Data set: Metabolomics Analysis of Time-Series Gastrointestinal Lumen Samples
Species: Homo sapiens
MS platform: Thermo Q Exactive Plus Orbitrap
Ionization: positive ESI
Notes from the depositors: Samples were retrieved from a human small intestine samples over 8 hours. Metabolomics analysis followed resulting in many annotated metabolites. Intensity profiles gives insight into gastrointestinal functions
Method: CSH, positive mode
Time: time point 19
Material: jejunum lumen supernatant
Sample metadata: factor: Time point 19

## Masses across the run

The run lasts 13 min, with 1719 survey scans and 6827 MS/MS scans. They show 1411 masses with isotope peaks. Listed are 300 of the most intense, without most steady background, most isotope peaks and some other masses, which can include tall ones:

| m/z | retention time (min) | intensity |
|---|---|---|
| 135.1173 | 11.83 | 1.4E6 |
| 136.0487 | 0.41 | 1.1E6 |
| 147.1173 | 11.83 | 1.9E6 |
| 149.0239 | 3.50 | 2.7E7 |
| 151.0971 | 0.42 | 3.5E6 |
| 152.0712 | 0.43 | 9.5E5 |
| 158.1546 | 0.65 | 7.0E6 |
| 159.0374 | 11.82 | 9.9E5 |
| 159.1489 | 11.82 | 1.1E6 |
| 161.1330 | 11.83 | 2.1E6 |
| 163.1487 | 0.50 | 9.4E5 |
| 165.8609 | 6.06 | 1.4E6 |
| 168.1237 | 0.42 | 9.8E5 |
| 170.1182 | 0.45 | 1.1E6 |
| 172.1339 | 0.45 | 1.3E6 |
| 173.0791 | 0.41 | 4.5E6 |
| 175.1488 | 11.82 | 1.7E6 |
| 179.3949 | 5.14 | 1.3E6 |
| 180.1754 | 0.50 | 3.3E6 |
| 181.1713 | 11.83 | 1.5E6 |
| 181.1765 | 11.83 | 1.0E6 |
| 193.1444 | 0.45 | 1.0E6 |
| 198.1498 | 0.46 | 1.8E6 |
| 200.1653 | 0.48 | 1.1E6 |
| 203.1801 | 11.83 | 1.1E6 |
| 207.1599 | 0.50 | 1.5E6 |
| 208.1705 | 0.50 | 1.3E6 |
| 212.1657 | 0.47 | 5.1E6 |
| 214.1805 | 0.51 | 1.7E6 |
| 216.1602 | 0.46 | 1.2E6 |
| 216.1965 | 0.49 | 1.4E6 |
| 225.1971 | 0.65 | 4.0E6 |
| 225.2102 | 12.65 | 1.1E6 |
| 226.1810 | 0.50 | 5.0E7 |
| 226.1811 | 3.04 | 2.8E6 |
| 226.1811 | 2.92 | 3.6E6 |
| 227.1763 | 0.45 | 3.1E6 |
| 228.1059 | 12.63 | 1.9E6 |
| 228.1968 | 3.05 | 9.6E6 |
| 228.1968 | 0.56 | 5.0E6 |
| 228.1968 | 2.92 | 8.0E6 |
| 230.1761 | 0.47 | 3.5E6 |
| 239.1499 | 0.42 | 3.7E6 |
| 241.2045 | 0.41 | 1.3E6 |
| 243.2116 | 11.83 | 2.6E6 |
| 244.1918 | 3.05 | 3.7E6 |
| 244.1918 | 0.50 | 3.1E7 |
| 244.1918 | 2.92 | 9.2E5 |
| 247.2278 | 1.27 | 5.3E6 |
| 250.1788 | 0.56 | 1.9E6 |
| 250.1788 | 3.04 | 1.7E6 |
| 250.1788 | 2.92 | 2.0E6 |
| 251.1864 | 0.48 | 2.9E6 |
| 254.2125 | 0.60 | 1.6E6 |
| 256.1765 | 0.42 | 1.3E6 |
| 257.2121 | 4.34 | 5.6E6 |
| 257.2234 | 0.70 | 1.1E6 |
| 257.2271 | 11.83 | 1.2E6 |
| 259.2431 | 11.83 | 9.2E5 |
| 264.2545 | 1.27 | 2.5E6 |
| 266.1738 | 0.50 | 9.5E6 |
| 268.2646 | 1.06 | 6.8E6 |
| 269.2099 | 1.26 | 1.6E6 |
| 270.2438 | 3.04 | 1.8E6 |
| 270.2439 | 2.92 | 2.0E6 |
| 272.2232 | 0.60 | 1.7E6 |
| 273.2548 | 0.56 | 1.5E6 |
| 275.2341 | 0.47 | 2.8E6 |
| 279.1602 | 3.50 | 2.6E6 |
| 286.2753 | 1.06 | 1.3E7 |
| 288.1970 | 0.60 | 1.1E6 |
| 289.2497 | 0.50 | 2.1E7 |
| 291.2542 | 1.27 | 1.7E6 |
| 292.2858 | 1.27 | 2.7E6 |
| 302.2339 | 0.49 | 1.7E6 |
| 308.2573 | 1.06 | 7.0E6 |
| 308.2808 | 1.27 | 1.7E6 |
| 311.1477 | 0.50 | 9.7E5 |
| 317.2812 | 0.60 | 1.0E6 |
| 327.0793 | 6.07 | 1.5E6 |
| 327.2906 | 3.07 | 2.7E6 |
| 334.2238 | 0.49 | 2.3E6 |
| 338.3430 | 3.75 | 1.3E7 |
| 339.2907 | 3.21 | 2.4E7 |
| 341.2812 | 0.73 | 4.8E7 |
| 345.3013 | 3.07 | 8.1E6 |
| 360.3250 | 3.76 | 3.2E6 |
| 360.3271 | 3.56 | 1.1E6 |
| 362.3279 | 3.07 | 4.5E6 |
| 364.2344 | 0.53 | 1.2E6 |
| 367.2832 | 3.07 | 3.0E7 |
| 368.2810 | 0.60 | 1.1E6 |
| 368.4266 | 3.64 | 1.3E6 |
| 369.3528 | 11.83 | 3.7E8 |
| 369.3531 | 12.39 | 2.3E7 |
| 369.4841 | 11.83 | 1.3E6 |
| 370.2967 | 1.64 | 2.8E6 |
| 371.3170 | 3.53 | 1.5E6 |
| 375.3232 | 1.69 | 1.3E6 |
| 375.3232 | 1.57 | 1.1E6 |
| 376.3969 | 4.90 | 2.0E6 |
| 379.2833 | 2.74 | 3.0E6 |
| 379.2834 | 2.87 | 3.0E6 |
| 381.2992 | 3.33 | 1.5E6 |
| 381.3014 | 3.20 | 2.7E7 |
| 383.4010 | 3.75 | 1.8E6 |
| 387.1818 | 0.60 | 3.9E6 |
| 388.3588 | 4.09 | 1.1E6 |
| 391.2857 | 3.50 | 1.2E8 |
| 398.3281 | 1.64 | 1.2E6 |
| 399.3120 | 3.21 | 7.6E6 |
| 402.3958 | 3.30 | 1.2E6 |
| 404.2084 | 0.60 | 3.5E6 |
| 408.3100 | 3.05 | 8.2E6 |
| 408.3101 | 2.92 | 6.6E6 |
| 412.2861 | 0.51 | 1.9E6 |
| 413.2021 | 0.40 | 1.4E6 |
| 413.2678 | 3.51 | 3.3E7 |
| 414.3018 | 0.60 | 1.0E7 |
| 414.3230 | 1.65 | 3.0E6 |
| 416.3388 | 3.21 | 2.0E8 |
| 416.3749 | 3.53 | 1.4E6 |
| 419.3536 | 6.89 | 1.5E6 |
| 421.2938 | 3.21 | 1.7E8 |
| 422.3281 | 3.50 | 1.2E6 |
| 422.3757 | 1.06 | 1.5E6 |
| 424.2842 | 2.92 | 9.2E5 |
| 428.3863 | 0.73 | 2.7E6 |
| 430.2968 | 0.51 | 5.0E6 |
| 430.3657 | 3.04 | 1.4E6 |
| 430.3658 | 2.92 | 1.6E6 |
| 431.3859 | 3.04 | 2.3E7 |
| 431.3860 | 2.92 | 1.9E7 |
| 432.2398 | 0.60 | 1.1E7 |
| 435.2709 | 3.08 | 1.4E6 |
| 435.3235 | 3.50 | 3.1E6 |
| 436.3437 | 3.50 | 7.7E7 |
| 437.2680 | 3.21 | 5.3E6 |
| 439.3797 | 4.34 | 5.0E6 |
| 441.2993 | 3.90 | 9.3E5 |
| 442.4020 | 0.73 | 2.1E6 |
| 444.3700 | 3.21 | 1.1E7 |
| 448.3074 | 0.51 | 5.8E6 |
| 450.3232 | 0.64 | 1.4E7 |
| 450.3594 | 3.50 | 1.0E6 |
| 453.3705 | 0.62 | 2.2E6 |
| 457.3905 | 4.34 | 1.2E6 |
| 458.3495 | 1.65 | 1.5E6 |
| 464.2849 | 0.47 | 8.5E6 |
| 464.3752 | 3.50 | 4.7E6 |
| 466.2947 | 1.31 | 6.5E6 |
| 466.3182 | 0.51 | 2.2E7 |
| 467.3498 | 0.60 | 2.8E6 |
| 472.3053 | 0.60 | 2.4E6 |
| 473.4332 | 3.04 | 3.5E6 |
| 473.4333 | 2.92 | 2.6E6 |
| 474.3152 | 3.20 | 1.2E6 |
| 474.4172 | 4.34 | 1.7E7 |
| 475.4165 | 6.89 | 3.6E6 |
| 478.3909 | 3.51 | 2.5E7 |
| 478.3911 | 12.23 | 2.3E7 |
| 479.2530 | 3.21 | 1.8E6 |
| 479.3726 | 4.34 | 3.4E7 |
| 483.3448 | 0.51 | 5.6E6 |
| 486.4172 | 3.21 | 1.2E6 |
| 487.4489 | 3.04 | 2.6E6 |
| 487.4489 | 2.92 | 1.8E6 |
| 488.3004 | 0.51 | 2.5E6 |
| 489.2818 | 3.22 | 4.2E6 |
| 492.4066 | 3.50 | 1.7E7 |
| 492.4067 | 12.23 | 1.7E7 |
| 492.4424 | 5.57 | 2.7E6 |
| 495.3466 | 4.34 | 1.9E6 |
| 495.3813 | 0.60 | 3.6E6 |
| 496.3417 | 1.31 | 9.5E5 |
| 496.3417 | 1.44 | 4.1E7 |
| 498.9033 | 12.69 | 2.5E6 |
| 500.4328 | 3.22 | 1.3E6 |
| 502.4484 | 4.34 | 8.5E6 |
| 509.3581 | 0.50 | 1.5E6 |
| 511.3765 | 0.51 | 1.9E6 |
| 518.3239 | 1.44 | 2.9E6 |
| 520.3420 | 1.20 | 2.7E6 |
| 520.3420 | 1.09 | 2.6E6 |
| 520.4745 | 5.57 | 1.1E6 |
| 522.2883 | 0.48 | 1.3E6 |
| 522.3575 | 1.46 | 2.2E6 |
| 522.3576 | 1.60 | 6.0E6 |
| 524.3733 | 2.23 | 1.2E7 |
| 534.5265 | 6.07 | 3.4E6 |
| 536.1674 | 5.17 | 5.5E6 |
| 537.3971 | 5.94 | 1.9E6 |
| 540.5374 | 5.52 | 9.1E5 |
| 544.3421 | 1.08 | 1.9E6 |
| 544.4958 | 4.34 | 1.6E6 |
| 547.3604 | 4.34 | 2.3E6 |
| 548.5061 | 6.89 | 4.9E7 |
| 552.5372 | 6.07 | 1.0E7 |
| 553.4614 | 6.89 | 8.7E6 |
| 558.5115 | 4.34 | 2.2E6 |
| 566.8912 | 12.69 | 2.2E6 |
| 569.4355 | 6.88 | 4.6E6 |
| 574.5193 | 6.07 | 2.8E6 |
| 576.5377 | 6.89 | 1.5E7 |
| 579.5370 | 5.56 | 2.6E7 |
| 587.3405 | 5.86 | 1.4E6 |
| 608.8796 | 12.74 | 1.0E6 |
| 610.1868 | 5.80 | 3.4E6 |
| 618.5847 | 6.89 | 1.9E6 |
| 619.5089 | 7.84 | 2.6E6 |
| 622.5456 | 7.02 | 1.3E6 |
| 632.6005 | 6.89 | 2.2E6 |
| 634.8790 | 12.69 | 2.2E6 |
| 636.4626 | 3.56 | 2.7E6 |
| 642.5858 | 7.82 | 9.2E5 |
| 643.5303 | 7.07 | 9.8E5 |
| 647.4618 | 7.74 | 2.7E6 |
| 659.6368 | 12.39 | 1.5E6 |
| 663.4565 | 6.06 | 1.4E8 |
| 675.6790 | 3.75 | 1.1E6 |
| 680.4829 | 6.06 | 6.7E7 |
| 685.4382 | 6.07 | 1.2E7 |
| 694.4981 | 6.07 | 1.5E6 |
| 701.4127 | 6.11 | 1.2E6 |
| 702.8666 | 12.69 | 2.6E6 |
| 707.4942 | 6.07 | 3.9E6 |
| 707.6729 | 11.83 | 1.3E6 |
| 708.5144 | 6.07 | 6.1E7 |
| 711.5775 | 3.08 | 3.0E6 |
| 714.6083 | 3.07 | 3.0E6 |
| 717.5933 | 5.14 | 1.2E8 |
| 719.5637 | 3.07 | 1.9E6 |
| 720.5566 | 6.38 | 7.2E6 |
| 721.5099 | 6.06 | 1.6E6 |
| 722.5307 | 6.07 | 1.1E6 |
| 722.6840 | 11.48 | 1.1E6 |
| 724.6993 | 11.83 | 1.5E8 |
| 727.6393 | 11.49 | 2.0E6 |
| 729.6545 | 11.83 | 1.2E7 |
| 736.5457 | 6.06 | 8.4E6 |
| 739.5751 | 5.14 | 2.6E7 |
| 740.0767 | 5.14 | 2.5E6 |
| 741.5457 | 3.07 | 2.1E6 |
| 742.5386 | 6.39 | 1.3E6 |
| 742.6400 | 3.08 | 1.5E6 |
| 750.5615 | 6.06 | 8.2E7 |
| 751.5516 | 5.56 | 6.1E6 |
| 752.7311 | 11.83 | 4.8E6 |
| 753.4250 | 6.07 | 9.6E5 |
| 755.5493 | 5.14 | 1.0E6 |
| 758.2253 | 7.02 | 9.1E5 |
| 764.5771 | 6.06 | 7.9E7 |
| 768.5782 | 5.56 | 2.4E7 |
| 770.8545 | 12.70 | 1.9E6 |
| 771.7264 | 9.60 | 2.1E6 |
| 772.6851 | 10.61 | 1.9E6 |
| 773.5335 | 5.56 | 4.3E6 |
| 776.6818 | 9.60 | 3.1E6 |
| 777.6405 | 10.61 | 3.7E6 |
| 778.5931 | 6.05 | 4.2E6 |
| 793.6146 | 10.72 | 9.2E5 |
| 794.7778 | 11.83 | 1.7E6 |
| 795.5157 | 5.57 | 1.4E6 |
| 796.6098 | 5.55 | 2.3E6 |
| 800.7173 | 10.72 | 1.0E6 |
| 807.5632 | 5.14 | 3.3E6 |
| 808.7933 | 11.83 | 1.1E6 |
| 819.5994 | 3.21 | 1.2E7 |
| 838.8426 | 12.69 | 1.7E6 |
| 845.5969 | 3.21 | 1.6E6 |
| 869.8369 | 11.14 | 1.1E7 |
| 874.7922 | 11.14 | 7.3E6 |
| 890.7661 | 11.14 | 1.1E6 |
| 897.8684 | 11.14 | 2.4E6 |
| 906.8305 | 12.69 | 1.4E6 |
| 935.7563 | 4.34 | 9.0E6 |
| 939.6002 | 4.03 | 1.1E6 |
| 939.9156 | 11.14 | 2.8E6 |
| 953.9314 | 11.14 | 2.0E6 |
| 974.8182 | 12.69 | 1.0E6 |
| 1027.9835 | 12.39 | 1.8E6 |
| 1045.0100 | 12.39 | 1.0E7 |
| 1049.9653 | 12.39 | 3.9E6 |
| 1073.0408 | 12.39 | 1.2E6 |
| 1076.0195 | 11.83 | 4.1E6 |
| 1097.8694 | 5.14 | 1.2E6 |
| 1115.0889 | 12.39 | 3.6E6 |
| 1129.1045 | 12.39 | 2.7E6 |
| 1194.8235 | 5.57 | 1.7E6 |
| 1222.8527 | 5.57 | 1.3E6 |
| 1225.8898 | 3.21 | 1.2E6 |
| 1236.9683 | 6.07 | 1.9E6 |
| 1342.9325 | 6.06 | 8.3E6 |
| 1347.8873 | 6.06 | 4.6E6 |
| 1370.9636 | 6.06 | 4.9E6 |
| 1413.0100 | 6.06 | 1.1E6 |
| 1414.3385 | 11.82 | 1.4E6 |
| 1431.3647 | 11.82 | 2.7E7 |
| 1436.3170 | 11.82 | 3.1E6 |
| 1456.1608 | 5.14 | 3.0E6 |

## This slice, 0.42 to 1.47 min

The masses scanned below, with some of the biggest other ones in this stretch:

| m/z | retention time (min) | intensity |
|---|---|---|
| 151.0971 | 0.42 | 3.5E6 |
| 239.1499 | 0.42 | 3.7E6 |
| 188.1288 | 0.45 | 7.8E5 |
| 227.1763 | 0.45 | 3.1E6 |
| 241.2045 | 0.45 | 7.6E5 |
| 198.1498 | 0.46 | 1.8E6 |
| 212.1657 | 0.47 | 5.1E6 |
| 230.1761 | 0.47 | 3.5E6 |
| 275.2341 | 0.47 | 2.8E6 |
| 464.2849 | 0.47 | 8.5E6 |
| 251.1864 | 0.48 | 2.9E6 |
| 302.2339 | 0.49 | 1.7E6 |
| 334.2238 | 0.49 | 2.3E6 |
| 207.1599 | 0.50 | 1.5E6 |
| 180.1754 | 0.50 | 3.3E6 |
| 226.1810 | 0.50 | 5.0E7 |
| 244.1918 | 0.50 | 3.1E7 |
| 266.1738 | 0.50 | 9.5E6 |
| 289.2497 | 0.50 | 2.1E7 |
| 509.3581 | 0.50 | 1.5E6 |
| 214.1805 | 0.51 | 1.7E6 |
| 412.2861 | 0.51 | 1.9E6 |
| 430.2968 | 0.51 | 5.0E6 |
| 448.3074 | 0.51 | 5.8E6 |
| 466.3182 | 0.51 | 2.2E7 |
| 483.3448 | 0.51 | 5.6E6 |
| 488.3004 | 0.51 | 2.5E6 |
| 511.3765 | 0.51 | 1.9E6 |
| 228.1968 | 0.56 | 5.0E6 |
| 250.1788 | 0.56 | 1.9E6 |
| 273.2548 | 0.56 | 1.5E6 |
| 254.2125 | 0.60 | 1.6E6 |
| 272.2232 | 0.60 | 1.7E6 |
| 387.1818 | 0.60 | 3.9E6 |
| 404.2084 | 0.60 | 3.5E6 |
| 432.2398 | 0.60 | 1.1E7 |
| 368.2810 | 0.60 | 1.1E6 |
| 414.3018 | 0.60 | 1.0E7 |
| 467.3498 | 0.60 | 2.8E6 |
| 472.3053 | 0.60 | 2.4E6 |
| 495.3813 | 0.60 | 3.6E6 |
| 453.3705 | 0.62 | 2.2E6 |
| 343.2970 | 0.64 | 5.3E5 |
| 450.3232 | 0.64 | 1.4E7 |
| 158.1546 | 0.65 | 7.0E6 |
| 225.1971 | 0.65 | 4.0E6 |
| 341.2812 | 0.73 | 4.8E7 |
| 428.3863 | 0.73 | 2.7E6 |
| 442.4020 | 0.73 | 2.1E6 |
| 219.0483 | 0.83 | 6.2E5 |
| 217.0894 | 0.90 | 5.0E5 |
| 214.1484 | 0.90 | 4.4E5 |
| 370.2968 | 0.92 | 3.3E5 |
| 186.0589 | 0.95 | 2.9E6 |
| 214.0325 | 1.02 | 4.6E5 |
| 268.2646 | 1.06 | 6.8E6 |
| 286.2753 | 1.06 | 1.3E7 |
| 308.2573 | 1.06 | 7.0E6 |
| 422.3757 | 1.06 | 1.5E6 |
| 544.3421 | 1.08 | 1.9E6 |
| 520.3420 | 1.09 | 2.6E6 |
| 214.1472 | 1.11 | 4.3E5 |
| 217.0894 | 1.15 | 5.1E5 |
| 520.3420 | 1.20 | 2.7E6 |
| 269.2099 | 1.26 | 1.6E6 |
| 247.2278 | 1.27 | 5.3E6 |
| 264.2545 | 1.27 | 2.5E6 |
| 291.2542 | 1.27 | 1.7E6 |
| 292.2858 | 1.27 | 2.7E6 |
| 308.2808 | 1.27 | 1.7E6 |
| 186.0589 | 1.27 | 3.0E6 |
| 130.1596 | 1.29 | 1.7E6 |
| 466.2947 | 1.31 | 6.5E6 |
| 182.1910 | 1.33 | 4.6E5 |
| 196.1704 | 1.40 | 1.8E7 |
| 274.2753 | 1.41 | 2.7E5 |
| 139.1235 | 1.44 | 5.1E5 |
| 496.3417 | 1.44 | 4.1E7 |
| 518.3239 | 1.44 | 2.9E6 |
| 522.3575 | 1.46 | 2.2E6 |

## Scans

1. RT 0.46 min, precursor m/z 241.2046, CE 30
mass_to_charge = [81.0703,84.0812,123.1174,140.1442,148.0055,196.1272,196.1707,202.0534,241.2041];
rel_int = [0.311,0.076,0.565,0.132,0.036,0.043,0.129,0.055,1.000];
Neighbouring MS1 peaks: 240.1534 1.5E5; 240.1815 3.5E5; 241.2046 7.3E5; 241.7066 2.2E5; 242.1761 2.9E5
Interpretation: Likely multiply charged ion. Another ion of the same compound would help confirm this. Estimated probability 0.90.

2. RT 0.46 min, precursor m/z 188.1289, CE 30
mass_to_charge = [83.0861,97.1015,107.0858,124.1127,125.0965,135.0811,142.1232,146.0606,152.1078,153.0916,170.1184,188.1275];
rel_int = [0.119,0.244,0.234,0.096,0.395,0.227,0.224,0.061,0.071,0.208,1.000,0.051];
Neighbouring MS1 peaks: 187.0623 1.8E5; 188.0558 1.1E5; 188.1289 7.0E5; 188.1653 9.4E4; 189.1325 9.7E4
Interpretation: [M+H]+ of C9H17NO3; best candidate, uncertain: 9-amino-9-oxononanoic acid, NC(=O)CCCCCCCC(=O)O. Estimated probability 0.53. Class: Fatty Acyls.
Annotated peaks:
  m/z 188.1275 C9H18NO3+ precursor
  m/z 170.1184 C9H16NO2+
  m/z 153.0916 C9H13O2+
  m/z 152.1078 C9H14NO+
  m/z 142.1232 C8H16NO+
  m/z 135.0811 C9H11O+
  m/z 125.0965 C8H13O+
  m/z 124.1127 C8H14N+
  m/z 107.0858 C8H11+
  m/z 97.1015 C7H13+
  m/z 83.0861 C6H11+
Candidates for C9H17NO3 [M+H]+, with the chance of each:
  9-amino-9-oxononanoic acid, NC(=O)CCCCCCCC(=O)O, p=0.53
  8-amino-7-oxononanoic acid, CC(N)C(=O)CCCCCC(=O)O, p=0.07
  8-amino-2-methyl-8-oxooctanoic acid, CC(CCCCCC(N)=O)C(=O)O, p=0.05
  something else, p=0.35

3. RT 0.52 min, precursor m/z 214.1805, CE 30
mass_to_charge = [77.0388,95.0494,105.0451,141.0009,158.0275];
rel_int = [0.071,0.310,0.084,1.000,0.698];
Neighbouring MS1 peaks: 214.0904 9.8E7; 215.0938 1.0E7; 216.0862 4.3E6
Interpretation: No confident match or formula. The spectrum may be mixed.

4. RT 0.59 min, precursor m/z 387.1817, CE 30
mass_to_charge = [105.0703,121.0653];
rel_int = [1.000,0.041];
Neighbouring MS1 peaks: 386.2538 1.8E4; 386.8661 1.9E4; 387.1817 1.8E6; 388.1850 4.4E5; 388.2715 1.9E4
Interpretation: [M+H]+ of C22H26O6; best candidate, uncertain: Cc1ccc(C2OC3COC(c4ccc(C)cc4)OC3C(C(O)CO)O2)cc1. Estimated probability 0.66.
Annotated peaks:
  m/z 121.0653 C8H9O+
  m/z 105.0703 C8H9+
Candidates for C22H26O6 [M+H]+, with the chance of each:
  Cc1ccc(C2OC3COC(c4ccc(C)cc4)OC3C(C(O)CO)O2)cc1, p=0.66
  Cc1ccccc1C1OC2COC(c3ccccc3C)OC2C(C(O)CO)O1, p=0.03
  something else, p=0.31

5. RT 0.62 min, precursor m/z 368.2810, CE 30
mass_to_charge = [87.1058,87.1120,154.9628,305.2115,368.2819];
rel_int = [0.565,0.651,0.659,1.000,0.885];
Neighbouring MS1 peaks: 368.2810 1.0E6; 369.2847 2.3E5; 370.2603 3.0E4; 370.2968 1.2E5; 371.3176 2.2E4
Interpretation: Ion formula probably C21H38NO4+.

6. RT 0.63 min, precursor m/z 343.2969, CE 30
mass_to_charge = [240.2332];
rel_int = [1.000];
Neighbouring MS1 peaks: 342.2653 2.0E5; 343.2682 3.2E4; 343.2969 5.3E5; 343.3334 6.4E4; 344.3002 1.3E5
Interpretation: The ion is C19H39N2O3+. Estimated probability 0.98. Class: Carboxylic acids and derivatives. A better scan would help confirm this.
Annotated peaks:
  m/z 240.2332 C15H30NO+

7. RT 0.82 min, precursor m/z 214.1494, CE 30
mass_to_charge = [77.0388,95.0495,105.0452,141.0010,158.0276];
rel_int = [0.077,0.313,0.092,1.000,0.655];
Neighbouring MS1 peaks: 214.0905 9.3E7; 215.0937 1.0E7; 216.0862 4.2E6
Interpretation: Unassigned. The spectrum may be mixed.

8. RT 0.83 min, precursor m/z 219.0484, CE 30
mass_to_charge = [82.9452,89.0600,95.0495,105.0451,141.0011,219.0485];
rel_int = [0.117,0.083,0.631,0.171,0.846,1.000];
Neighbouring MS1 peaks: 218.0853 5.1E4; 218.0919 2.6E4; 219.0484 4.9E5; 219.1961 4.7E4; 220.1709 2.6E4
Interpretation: Likely Diphenylsulfone, O=S(=O)(c1ccccc1)c1ccccc1 (C12H10O2S, [M+H]+). Estimated probability 0.89. Class: Benzene and substituted derivatives.
Annotated peaks:
  m/z 219.0485 C12H11O2S+ precursor
  m/z 141.0011 C6H5O2S+ from *S(=O)(=O)c1ccccc1
  m/z 95.0495 C6H7O+
Candidates for C12H10O2S [M+H]+, with the chance of each:
  Diphenylsulfone, O=S(=O)(c1ccccc1)c1ccccc1, p=0.89
  something else, p=0.11

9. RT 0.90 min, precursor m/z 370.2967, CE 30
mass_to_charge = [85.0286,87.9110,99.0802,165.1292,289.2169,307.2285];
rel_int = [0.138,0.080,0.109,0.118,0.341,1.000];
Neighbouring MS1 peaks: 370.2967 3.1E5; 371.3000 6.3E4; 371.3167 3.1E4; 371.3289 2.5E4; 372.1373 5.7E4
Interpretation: Tentatively the lipid CAR 14:1 (C21H40NO4, [M]+). Estimated probability 0.58.
Annotated peaks:
  m/z 307.2285 C19H31O3+
  m/z 289.2169 C19H29O2+
  m/z 99.0802 C6H11O+
  m/z 85.0286 C4H5O2+

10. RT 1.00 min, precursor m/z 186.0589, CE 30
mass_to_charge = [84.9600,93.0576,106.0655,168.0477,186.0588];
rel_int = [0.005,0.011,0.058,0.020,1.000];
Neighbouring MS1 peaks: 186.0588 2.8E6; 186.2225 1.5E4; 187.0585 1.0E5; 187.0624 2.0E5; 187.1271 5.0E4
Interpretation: Ion formula probably C8H12NO2S+. This spectrum alone may not be enough to confirm it. Estimated probability 0.81.
Annotated peaks:
  m/z 186.0588 C8H12NO2S+ precursor
  m/z 168.0477 C8H10NOS+
  m/z 106.0655 C7H8N+
  m/z 93.0576 C6H7N+•

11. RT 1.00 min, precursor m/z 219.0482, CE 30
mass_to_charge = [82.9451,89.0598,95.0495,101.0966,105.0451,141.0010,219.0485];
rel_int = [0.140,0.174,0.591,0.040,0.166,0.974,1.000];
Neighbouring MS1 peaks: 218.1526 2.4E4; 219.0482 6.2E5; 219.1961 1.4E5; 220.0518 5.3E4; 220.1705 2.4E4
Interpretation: Likely Diphenylsulfone, O=S(=O)(c1ccccc1)c1ccccc1 (C12H10O2S, [M+H]+). Estimated probability 0.87. Class: Benzene and substituted derivatives.
Annotated peaks:
  m/z 219.0485 C12H11O2S+ precursor
  m/z 141.0010 C6H5O2S+ from *S(=O)(=O)c1ccccc1
  m/z 95.0495 C6H7O+
Candidates for C12H10O2S [M+H]+, with the chance of each:
  Diphenylsulfone, O=S(=O)(c1ccccc1)c1ccccc1, p=0.87
  something else, p=0.13

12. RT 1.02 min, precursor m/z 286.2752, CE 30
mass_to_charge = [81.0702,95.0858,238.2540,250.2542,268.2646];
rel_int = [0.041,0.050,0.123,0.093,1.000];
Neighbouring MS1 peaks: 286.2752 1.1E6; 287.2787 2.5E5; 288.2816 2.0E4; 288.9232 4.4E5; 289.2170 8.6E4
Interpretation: Likely formula C17H35NO2 ([M+H]+, ion C17H36NO2+). Estimated probability 1.00. Class: Organooxygen compounds.
Annotated peaks:
  m/z 268.2646 C17H34NO+
  m/z 250.2542 C17H32N+
  m/z 238.2540 C16H32N+
  m/z 95.0858 C7H11+
  m/z 81.0702 C6H9+

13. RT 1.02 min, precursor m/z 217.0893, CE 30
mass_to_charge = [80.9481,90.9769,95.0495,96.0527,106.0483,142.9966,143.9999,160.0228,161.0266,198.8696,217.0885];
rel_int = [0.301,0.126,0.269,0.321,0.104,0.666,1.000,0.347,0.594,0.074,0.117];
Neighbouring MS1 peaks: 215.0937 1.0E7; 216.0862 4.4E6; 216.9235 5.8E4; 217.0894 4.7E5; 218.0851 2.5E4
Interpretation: Losses from the precursor: C4H8 to 161.0266. Small ions: 95.0495 C6H7O+.

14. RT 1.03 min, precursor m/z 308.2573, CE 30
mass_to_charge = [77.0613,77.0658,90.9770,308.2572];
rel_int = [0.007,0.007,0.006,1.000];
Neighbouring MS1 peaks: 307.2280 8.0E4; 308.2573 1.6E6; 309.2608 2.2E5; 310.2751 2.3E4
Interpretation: Comes out with scan 12, and together they fit one molecule, C17H35NO2, as [M+H]+ there and [M+Na]+ here. The ion is then C17H35NNaO2+.

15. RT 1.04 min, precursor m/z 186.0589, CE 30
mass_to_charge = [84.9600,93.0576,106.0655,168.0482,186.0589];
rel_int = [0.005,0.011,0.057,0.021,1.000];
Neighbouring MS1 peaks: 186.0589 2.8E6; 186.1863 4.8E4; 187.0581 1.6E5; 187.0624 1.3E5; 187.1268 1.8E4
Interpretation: Ion formula probably C8H12NO2S+. This spectrum alone may not be enough to confirm it. Estimated probability 0.74.
Annotated peaks:
  m/z 186.0589 C8H12NO2S+ precursor
  m/z 168.0482 C8H10NOS+
  m/z 106.0655 C7H8N+
  m/z 93.0576 C6H7N+•

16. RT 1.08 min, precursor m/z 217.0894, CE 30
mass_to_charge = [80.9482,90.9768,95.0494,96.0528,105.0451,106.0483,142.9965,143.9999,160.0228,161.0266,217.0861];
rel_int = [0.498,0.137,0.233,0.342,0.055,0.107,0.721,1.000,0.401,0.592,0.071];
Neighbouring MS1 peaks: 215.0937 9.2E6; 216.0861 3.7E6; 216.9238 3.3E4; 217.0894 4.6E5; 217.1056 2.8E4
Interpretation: Losses from the precursor: C4H8 to 161.0266. Small ions: 95.0494 C6H7O+.

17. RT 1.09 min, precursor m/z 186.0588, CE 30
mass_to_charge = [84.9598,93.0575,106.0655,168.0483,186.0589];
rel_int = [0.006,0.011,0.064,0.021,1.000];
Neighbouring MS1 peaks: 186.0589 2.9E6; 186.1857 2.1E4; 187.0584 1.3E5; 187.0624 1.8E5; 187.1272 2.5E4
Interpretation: Ion formula probably C8H12NO2S+. This spectrum alone may not be enough to confirm it. Estimated probability 0.69.
Annotated peaks:
  m/z 186.0589 C8H12NO2S+ precursor
  m/z 168.0483 C8H10NOS+
  m/z 106.0655 C7H8N+
  m/z 93.0575 C6H7N+•

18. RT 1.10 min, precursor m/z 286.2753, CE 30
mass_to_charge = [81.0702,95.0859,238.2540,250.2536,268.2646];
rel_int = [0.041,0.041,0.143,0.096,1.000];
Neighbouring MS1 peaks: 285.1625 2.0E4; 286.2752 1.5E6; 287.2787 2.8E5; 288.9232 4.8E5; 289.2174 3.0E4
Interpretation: Likely formula C17H35NO2 ([M+H]+, ion C17H36NO2+). Estimated probability 1.00. Class: Organooxygen compounds.
Annotated peaks:
  m/z 268.2646 C17H34NO+
  m/z 250.2536 C17H32N+
  m/z 238.2540 C16H32N+
  m/z 95.0859 C7H11+
  m/z 81.0702 C6H9+

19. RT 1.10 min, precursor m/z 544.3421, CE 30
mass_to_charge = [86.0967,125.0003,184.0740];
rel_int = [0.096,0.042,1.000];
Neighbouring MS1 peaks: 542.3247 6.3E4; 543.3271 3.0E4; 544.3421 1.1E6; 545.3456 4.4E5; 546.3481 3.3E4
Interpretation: Tentatively the lipid LPC 20:4 (C28H50NO7P, [M+H]+). Estimated probability 0.53.
Annotated peaks:
  m/z 184.0740 C5H15NO4P+
  m/z 125.0003 C2H6O4P+
  m/z 86.0967 C5H12N+

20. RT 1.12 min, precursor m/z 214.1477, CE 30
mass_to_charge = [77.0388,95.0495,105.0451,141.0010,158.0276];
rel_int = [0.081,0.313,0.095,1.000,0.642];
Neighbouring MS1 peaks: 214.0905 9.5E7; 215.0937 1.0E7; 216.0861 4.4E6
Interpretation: Not annotated. The spectrum may be mixed.

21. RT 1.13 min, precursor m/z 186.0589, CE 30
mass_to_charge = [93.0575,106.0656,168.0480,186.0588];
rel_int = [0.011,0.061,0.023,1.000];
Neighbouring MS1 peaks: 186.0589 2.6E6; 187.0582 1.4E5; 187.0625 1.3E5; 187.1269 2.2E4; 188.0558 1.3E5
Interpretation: Ion formula probably C8H12NO2S+. This spectrum alone may not be enough to confirm it. Estimated probability 0.73.
Annotated peaks:
  m/z 186.0588 C8H12NO2S+ precursor
  m/z 168.0480 C8H10NOS+
  m/z 106.0656 C7H8N+
  m/z 93.0575 C6H7N+•

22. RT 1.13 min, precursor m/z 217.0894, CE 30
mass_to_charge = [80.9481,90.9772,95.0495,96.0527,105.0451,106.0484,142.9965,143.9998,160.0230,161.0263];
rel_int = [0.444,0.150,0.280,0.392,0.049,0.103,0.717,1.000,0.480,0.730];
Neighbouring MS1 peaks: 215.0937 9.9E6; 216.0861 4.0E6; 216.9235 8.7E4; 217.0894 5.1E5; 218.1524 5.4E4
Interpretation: Losses from the precursor: C4H8 to 161.0263. Small ions: 95.0495 C6H7O+.

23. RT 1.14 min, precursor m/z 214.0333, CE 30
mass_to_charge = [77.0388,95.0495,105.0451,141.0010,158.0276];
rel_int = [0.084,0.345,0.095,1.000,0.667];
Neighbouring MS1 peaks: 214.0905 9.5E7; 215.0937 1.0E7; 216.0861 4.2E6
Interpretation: No confident match or formula. The spectrum may be mixed.

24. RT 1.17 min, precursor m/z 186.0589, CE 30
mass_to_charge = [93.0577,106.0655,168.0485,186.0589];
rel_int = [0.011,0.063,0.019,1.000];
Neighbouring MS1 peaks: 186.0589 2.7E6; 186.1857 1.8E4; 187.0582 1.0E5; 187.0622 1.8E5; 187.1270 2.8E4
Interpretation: Ion formula probably C8H12NO2S+. This spectrum alone may not be enough to confirm it. Estimated probability 0.82.
Annotated peaks:
  m/z 186.0589 C8H12NO2S+ precursor
  m/z 168.0485 C8H10NOS+
  m/z 106.0655 C7H8N+
  m/z 93.0577 C6H7N+•

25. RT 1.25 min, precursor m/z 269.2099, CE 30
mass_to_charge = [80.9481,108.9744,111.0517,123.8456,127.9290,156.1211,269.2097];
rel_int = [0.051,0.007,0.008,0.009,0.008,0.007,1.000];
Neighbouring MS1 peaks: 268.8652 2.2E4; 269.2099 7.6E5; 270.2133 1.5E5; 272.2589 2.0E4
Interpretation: The ion is C14H30NaO3+. Another ion of the same compound would help confirm this.

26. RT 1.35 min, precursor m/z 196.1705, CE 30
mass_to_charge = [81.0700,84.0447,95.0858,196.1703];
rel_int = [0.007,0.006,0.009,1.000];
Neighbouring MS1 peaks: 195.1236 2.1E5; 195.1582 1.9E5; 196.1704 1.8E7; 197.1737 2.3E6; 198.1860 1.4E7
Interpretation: The ion is C12H22NO+. Estimated probability 1.00.
Annotated peaks:
  m/z 196.1703 C12H22NO+ precursor
  m/z 95.0858 C7H11+
  m/z 84.0447 C4H6NO+
  m/z 81.0700 C6H9+

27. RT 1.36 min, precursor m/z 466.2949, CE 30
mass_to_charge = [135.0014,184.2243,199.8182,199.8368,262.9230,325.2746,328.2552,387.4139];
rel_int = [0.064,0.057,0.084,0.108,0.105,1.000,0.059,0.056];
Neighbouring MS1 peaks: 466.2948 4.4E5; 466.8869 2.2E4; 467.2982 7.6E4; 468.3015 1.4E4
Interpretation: Level 3: LPE 17:1 | C22H44NO7P | [M+H]+.
Annotated peaks:
  m/z 325.2746 C20H37O3+

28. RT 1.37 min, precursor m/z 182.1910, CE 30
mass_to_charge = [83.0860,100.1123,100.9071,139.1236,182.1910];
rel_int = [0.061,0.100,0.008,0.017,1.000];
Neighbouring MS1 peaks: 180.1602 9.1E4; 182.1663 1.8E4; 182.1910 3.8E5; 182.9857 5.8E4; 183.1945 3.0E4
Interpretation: The ion is C12H24N+. Estimated probability 1.00.
Annotated peaks:
  m/z 182.1910 C12H24N+ precursor
  m/z 100.1123 C6H14N+
  m/z 83.0860 C6H11+

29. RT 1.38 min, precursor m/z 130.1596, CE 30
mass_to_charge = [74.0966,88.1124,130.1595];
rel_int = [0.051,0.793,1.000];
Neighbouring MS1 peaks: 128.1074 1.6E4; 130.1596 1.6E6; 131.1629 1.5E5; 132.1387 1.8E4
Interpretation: The ion is C8H20N+. Estimated probability 1.00. Class: Organonitrogen compounds.
Annotated peaks:
  m/z 130.1595 C8H20N+ precursor
  m/z 88.1124 C5H14N+
  m/z 74.0966 C4H12N+

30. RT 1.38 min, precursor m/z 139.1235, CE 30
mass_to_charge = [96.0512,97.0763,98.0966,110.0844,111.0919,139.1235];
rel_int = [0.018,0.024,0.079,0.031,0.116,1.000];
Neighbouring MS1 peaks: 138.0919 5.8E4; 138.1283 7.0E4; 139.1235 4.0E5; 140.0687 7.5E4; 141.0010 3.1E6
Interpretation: The ion is C8H15N2+. Estimated probability 1.00.
Annotated peaks:
  m/z 139.1235 C8H15N2+ precursor
  m/z 111.0919 C6H11N2+
  m/z 98.0966 C6H12N+
  m/z 97.0763 C5H9N2+

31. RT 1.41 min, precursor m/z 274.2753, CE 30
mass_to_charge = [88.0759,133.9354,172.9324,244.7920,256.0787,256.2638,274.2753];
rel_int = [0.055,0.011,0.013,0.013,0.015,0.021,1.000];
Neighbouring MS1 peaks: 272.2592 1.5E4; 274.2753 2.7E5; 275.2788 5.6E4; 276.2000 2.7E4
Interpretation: The ion is C16H36NO2+. Estimated probability 1.00.
Annotated peaks:
  m/z 274.2753 C16H36NO2+ precursor
  m/z 256.2638 C16H34NO+
  m/z 88.0759 C4H10NO+

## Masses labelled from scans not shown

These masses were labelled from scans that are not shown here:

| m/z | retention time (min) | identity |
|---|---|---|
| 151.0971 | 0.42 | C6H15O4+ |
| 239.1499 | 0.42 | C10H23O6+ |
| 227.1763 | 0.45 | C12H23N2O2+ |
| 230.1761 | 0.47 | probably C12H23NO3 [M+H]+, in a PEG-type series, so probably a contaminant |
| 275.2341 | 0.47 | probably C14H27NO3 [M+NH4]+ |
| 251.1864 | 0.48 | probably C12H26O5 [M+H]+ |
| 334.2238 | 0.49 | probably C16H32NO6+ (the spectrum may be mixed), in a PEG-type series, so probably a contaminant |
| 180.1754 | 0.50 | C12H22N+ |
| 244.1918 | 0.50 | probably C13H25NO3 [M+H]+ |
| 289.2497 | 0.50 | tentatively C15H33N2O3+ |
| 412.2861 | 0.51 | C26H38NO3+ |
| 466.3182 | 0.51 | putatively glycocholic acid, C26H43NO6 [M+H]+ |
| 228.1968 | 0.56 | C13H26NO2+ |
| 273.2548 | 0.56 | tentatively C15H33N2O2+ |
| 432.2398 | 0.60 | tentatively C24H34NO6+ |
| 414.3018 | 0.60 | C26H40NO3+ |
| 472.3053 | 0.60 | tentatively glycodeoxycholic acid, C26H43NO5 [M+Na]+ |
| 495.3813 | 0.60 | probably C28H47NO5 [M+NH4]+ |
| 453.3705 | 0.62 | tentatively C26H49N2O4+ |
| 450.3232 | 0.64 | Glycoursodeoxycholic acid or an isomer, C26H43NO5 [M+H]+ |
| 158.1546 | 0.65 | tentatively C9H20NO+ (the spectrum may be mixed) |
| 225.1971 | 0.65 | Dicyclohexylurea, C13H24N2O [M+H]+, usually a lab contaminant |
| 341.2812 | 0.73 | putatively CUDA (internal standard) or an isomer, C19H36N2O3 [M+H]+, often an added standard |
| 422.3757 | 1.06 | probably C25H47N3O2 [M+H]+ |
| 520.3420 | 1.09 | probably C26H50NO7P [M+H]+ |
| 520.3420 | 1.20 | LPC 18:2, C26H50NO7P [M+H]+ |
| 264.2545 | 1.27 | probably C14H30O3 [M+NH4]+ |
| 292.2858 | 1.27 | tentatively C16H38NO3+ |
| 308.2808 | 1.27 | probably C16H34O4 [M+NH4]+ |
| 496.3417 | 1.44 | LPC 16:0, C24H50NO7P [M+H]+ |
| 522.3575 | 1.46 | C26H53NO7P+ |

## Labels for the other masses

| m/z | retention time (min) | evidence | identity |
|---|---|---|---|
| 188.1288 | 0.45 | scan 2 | tentatively 9-amino-9-oxononanoic acid, C9H17NO3 [M+H]+ |
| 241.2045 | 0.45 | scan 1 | probably a multiply charged ion |
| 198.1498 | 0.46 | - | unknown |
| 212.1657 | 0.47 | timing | probably [M+H-H2O]+ of the molecule that gives 230.1761 (C12H23NO3), in a PEG-type series, so probably a contaminant |
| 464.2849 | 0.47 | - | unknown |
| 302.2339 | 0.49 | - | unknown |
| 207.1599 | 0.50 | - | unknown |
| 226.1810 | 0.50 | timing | probably [M+H-H2O]+ of the molecule that gives 244.1918 (C13H25NO3) |
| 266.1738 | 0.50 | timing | probably [M+Na]+ of the molecule that gives 244.1918 (C13H25NO3) |
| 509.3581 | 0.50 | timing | probably [2M+Na]+ of the molecule that gives 244.1918 (C13H25NO3) |
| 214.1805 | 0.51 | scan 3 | unknown |
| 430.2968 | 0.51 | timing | probably [M+H-2H2O]+ of the molecule that gives 466.3182 (putatively glycocholic acid) |
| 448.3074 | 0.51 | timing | probably [M+H-H2O]+ of the molecule that gives 466.3182 (putatively glycocholic acid) |
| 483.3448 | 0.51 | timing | probably [M+NH4]+ of the molecule that gives 466.3182 (putatively glycocholic acid) |
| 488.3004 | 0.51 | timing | probably [M+Na]+ of the molecule that gives 466.3182 (putatively glycocholic acid) |
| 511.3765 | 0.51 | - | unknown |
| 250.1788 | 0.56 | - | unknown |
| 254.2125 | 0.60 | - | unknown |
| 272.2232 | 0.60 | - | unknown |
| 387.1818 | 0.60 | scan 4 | tentatively Cc1ccc(C2OC3COC(c4ccc(C)cc4)OC3C(C(O)CO)O2)cc1, C22H26O6 [M+H]+ |
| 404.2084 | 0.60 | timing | probably [M+NH4]+ of the molecule that gives 387.1818 (C22H26O6) |
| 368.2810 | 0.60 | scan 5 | tentatively C21H38NO4+ |
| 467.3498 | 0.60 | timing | probably [M+NH4]+ of the molecule that gives 472.3053 (tentatively glycodeoxycholic acid) |
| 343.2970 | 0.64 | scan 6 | probably C19H39N2O3+ |
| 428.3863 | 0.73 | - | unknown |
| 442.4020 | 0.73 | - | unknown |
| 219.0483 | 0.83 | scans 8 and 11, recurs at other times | likely Diphenylsulfone, C12H10O2S [M+H]+, usually a lab contaminant (perhaps background, or a peak's tail) |
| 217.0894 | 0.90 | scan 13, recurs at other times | unknown (perhaps background, or a peak's tail) |
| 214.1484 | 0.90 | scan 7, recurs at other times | unknown (perhaps background, or a peak's tail) |
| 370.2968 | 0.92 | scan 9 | tentatively CAR 14:1, C21H40NO4 [M]+ |
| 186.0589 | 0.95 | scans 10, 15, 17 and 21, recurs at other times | tentatively C8H12NO2S+ (perhaps background, or a peak's tail) |
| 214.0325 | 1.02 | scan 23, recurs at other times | unknown (perhaps background, or a peak's tail) |
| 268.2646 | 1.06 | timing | probably [M+H-H2O]+ of the molecule that gives 286.2753 (C17H35NO2) |
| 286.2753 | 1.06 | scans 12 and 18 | probably C17H35NO2 [M+H]+ |
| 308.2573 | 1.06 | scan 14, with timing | probably [M+Na]+ of the molecule that gives 286.2753 (C17H35NO2) |
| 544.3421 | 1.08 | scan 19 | tentatively LPC 20:4, C28H50NO7P [M+H]+ |
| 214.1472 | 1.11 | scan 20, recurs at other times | unknown (perhaps background, or a peak's tail) |
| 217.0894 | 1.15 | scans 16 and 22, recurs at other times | unknown (perhaps background, or a peak's tail) |
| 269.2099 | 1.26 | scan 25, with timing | probably [M+Na]+ of the molecule that gives 264.2545 (C14H30O3) |
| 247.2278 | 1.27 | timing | probably [M+H]+ of the molecule that gives 264.2545 (C14H30O3) |
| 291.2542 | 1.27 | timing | probably [M+H]+ of the molecule that gives 308.2808 (C16H34O4) |
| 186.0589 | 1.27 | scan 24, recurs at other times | tentatively C8H12NO2S+ (perhaps background, or a peak's tail) |
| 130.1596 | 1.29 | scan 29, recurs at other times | C8H20N+ (perhaps background, or a peak's tail) |
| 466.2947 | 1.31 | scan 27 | LPE 17:1, C22H44NO7P [M+H]+ |
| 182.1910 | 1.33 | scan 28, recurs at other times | C12H24N+ (perhaps background, or a peak's tail) |
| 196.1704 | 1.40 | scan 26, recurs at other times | C12H22NO+ (perhaps background, or a peak's tail) |
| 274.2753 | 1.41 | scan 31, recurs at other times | C16H36NO2+ (perhaps background, or a peak's tail) |
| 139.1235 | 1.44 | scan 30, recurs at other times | C8H15N2+ (perhaps background, or a peak's tail) |
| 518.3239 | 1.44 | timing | probably [M+Na]+ of the molecule that gives 496.3417 (LPC 16:0) |

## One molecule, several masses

- At 0.47 min, 2 masses probably come from one molecule, C12H23NO3, in a PEG-type series, so probably a contaminant: 230.1761 [M+H]+ and 212.1657 [M+H-H2O]+.
- At 0.50 min, 4 masses probably come from one molecule, C13H25NO3: 244.1918 [M+H]+, 266.1738 [M+Na]+, 226.1810 [M+H-H2O]+ and 509.3581 [2M+Na]+.
- At 0.51 min, 5 masses probably come from one molecule, putatively glycocholic acid (C26H43NO6): 466.3182 [M+H]+, 488.3004 [M+Na]+, 483.3448 [M+NH4]+, 448.3074 [M+H-H2O]+ and 430.2968 [M+H-2H2O]+.
- At 0.60 min, 2 masses probably come from one molecule, tentatively Cc1ccc(C2OC3COC(c4ccc(C)cc4)OC3C(C(O)CO)O2)cc1 (C22H26O6): 387.1818 [M+H]+ and 404.2084 [M+NH4]+.
- At 0.60 min, 2 masses probably come from one molecule, tentatively glycodeoxycholic acid (C26H43NO5): 472.3053 [M+Na]+ and 467.3498 [M+NH4]+.
- At 1.06 min, 3 masses probably come from one molecule, C17H35NO2: 286.2753 [M+H]+, 308.2573 [M+Na]+ and 268.2646 [M+H-H2O]+.
- At 1.27 min, 3 masses probably come from one molecule, C14H30O3: 264.2545 [M+NH4]+, 247.2278 [M+H]+ and 269.2099 [M+Na]+.
- At 1.27 min, 2 masses probably come from one molecule, C16H34O4: 308.2808 [M+NH4]+ and 291.2542 [M+H]+.
- At 1.44 min, 2 masses probably come from one molecule, LPC 16:0 (C24H50NO7P): 496.3417 [M+H]+ and 518.3239 [M+Na]+.